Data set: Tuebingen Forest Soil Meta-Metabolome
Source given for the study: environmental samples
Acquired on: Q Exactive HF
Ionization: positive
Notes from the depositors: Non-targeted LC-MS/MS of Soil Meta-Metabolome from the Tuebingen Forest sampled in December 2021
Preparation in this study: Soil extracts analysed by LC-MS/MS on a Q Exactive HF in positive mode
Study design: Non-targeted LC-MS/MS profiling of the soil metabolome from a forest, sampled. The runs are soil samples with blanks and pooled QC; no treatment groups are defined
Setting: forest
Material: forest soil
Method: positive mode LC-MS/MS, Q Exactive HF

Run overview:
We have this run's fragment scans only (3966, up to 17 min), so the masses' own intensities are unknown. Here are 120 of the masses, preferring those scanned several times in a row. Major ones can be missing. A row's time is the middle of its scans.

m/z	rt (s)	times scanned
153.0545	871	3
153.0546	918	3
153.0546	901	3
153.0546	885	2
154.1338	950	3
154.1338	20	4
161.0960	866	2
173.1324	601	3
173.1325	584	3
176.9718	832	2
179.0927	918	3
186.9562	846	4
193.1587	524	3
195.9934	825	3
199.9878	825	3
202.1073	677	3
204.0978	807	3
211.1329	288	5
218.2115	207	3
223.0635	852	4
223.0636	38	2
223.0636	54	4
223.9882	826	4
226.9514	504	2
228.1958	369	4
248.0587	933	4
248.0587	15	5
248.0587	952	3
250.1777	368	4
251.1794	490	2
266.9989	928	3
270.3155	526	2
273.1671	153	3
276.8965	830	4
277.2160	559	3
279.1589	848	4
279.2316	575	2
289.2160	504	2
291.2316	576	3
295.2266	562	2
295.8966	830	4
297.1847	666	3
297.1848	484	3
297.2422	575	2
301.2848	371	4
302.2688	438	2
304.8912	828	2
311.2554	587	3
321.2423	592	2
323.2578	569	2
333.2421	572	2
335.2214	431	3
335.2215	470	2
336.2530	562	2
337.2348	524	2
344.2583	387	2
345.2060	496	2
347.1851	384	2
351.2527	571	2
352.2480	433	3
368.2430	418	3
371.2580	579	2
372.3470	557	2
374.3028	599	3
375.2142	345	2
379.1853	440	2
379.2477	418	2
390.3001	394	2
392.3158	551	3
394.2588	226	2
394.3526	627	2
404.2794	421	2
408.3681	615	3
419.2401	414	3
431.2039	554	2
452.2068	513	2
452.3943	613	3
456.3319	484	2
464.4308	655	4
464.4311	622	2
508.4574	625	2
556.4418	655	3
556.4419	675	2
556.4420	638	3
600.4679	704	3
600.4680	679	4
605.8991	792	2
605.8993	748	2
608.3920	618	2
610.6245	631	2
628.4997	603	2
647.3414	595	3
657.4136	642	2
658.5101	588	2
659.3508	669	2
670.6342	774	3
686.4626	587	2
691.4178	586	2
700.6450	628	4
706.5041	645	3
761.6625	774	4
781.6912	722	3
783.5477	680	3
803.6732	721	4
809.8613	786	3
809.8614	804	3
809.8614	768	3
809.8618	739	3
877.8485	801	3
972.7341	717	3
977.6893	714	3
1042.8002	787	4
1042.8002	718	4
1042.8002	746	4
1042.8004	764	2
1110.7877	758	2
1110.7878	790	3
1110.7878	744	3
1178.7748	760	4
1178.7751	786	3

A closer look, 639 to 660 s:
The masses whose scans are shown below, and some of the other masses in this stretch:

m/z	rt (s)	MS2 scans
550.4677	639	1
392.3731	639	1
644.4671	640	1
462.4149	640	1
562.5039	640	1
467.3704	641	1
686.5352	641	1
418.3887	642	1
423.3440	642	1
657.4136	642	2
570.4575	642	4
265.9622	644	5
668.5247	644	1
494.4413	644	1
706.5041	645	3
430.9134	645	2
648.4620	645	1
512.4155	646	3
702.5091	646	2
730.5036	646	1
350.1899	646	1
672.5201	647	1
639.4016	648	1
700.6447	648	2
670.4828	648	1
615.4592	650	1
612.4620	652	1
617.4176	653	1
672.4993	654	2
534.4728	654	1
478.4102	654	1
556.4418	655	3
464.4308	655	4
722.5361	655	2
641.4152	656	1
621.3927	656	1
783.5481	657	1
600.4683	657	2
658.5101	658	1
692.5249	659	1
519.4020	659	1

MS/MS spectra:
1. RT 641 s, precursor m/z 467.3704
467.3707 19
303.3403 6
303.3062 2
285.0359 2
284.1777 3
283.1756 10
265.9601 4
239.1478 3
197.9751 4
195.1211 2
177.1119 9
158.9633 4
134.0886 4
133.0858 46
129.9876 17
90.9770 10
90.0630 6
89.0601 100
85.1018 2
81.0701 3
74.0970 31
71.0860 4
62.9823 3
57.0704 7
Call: [M+Na]+ of C26H52O5; a weak lead is 2-[2-[2-(2-octadec-9-enoxyethoxy)ethoxy]ethoxy]ethanol, CCCCCCCCC=CCCCCCCCCOCCOCCOCCOCCO or something close to it. Another ion of the same compound would help confirm this. Estimated probability 0.51.
Peak assignments:
- 57.0704 C4H9+
- 71.0860 C5H11+
- 467.3707 precursor

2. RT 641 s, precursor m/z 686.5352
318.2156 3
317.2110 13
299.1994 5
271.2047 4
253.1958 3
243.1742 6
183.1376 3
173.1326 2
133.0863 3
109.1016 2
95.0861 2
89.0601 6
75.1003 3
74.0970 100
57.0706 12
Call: Fragments with one fitting formula: 89.0601 C4H9O2+, 74.0970 C4H12N+.

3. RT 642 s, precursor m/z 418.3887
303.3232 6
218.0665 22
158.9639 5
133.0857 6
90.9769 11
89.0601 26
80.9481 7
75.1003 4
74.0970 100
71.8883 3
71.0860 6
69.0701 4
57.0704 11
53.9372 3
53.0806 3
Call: Best ion formula, uncertain: C24H52NO4+. Estimated probability 0.61.
Peak assignments:
- 57.0704 C4H9+
- 69.0701 C5H9+
- 71.0860 C5H11+

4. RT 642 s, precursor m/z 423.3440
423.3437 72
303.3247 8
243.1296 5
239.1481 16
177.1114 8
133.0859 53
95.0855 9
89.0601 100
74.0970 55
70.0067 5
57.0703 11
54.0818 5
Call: C24H48NaO4+; most likely C24H48O4 as [M+Na]+. No structure assigned. Estimated probability 0.84.
Chance of each structure for C24H48O4 [M+Na]+:
- 2-[2-[2-[(Z)-octadec-9-enoxy]ethoxy]ethoxy]ethanol, CCCCCCCCC=CCCCCCCCCOCCOCCOCCO (19%)
- 1-O-(2R-methoxy-4Z-eicosenyl)-glycerol, CCCCCCCCCCCCCCCC=CCC(COCC(O)CO)OC (3%)
- not listed (78%)
Peak assignments:
- 57.0703 C4H9+
- 95.0855 C7H11+
- 423.3437 precursor

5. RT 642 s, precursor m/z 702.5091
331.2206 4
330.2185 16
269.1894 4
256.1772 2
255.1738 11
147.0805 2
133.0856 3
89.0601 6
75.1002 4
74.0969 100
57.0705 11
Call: Fragments with one fitting formula: 89.0601 C4H9O2+, 74.0969 C4H12N+.

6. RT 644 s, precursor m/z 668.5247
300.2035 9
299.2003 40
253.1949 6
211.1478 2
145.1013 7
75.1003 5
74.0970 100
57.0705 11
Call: Fragments with one fitting formula: 145.1013 C11H13+, 74.0970 C4H12N+.

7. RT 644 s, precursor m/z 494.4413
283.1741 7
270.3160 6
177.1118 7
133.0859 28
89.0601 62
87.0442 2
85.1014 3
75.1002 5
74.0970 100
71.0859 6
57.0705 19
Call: Best ion formula, uncertain: C27H60NO6+. Estimated probability 0.81.
Peak assignments:
- 57.0705 C4H9+
- 71.0859 C5H11+
- 270.3160 C18H40N+

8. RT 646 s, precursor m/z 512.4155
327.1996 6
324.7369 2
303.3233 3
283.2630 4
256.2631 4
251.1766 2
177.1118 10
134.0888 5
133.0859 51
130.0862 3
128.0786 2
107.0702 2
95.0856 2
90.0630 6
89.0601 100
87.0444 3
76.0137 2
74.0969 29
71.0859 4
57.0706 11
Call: Best ion formula, uncertain: C26H58NO8+. Estimated probability 0.89. Likely class: Organooxygen compounds.
Peak assignments:
- 57.0706 C4H9+
- 89.0601 C4H9O2+
- 133.0859 C6H13O3+
- 177.1118 C8H17O4+
- 256.2631 C16H34NO+

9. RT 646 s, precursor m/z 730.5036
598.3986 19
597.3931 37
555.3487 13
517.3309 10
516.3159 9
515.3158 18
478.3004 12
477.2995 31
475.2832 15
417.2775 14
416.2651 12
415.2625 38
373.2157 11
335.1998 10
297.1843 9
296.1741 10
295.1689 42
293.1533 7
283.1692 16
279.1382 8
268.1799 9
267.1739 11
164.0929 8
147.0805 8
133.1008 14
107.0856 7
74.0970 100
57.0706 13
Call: Fragments with one fitting formula: 164.0929 C7H10N5+, 107.0856 C8H11+, 74.0970 C4H12N+.

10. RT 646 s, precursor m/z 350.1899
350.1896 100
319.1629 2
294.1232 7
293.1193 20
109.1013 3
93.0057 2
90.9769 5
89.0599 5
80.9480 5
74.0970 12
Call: Fragments with one fitting formula: 109.1013 C8H13+, 89.0599 C4H9O2+, 74.0970 C4H12N+.

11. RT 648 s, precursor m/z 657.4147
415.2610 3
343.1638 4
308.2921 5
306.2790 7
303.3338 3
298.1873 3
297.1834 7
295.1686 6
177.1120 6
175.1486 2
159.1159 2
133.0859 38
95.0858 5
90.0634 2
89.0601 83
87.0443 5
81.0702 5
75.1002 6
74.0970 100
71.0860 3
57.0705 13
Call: Composition C42H57O6+; not identified further. This scan alone may not settle the call. Estimated probability 0.95.
Peak assignments:
- 57.0705 C4H9+
- 81.0702 C6H9+
- 87.0443 C4H7O2+
- 95.0858 C7H11+

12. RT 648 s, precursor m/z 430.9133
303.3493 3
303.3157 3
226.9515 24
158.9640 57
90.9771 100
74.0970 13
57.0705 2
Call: Likely salt cluster ion. Estimated probability 0.84.

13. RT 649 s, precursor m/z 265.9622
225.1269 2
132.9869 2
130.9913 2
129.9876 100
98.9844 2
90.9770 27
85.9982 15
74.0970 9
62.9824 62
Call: Likely inorganic or metal-containing ion. Estimated probability 0.80.

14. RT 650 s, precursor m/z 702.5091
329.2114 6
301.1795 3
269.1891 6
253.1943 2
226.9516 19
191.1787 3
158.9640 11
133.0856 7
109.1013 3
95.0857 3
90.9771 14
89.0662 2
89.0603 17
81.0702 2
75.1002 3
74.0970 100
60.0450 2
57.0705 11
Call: Fragments with one fitting formula: 89.0603 C4H9O2+, 74.0970 C4H12N+.

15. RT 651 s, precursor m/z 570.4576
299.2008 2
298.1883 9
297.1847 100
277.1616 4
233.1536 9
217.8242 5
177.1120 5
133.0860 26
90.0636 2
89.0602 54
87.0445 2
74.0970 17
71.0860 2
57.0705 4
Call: Best ion formula, uncertain: C29H64NO9+. This scan alone may not settle the call.

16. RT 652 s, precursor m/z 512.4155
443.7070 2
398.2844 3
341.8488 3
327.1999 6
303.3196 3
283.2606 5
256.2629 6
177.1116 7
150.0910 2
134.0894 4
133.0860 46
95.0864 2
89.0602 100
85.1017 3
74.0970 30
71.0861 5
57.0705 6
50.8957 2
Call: Best ion formula, uncertain: C26H58NO8+. Estimated probability 0.89. Likely class: Organooxygen compounds.
Peak assignments:
- 57.0705 C4H9+
- 71.0861 C5H11+
- 89.0602 C4H9O2+
- 133.0860 C6H13O3+
- 177.1116 C8H17O4+

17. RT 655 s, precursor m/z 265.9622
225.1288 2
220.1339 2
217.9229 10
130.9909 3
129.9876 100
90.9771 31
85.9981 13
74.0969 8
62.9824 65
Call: Likely inorganic or metal-containing ion. Estimated probability 0.80.

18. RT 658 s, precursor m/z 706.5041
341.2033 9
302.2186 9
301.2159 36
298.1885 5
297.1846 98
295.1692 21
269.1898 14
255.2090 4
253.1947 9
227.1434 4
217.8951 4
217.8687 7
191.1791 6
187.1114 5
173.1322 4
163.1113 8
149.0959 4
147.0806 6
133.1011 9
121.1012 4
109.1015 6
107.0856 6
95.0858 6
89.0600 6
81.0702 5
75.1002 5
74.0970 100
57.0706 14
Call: Fragments with one fitting formula: 133.1011 C10H13+, 109.1015 C8H13+, 107.0856 C8H11+, 95.0858 C7H11+, 89.0600 C4H9O2+, 74.0970 C4H12N+.

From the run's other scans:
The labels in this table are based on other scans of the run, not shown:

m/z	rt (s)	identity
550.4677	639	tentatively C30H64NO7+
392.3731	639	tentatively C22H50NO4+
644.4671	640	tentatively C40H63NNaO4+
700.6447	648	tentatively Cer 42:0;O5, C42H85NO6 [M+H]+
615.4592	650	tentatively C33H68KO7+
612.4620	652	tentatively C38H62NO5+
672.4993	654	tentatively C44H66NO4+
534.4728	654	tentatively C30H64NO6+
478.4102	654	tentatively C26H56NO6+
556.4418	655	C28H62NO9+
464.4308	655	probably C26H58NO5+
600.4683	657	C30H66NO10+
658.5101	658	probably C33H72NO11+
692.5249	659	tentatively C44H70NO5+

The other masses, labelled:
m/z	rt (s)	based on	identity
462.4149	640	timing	probably [M+NH4]+ of the molecule that gives 467.3704 (C26H52O5), usually a lab contaminant
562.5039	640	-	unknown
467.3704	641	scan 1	tentatively 2-[2-[2-(2-octadec-9-enoxyethoxy)ethoxy]ethoxy]ethanol or an isomer, C26H52O5 [M+Na]+, usually a lab contaminant
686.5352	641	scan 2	unknown
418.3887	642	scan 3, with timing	probably [M+NH4]+ of the molecule that gives 423.3440 (C24H48O4)
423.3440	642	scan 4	probably C24H48O4 [M+Na]+
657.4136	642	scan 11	probably C42H57O6+
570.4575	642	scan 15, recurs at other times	tentatively C29H64NO9+ (perhaps background, or a peak's tail)
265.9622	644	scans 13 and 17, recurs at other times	probably an inorganic or metal-containing ion (perhaps background, or a peak's tail)
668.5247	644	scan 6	unknown
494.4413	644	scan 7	tentatively C27H60NO6+
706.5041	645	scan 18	unknown
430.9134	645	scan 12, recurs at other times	probably a salt cluster ion (perhaps background, or a peak's tail)
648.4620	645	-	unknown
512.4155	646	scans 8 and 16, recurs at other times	tentatively C26H58NO8+ (perhaps background, or a peak's tail)
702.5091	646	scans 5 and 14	unknown
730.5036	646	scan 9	unknown
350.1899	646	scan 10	unknown
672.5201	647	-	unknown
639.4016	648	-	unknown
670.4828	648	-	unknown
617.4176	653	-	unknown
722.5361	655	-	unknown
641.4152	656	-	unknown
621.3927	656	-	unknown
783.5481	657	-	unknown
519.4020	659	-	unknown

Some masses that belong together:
- At 641 s, 2 masses probably come from one molecule, tentatively 2-[2-[2-(2-octadec-9-enoxyethoxy)ethoxy]ethoxy]ethanol or an isomer (C26H52O5), usually a lab contaminant: 467.3704 [M+Na]+ and 462.4149 [M+NH4]+.
- At 642 s, 2 masses probably come from one molecule, C24H48O4: 423.3440 [M+Na]+ and 418.3887 [M+NH4]+.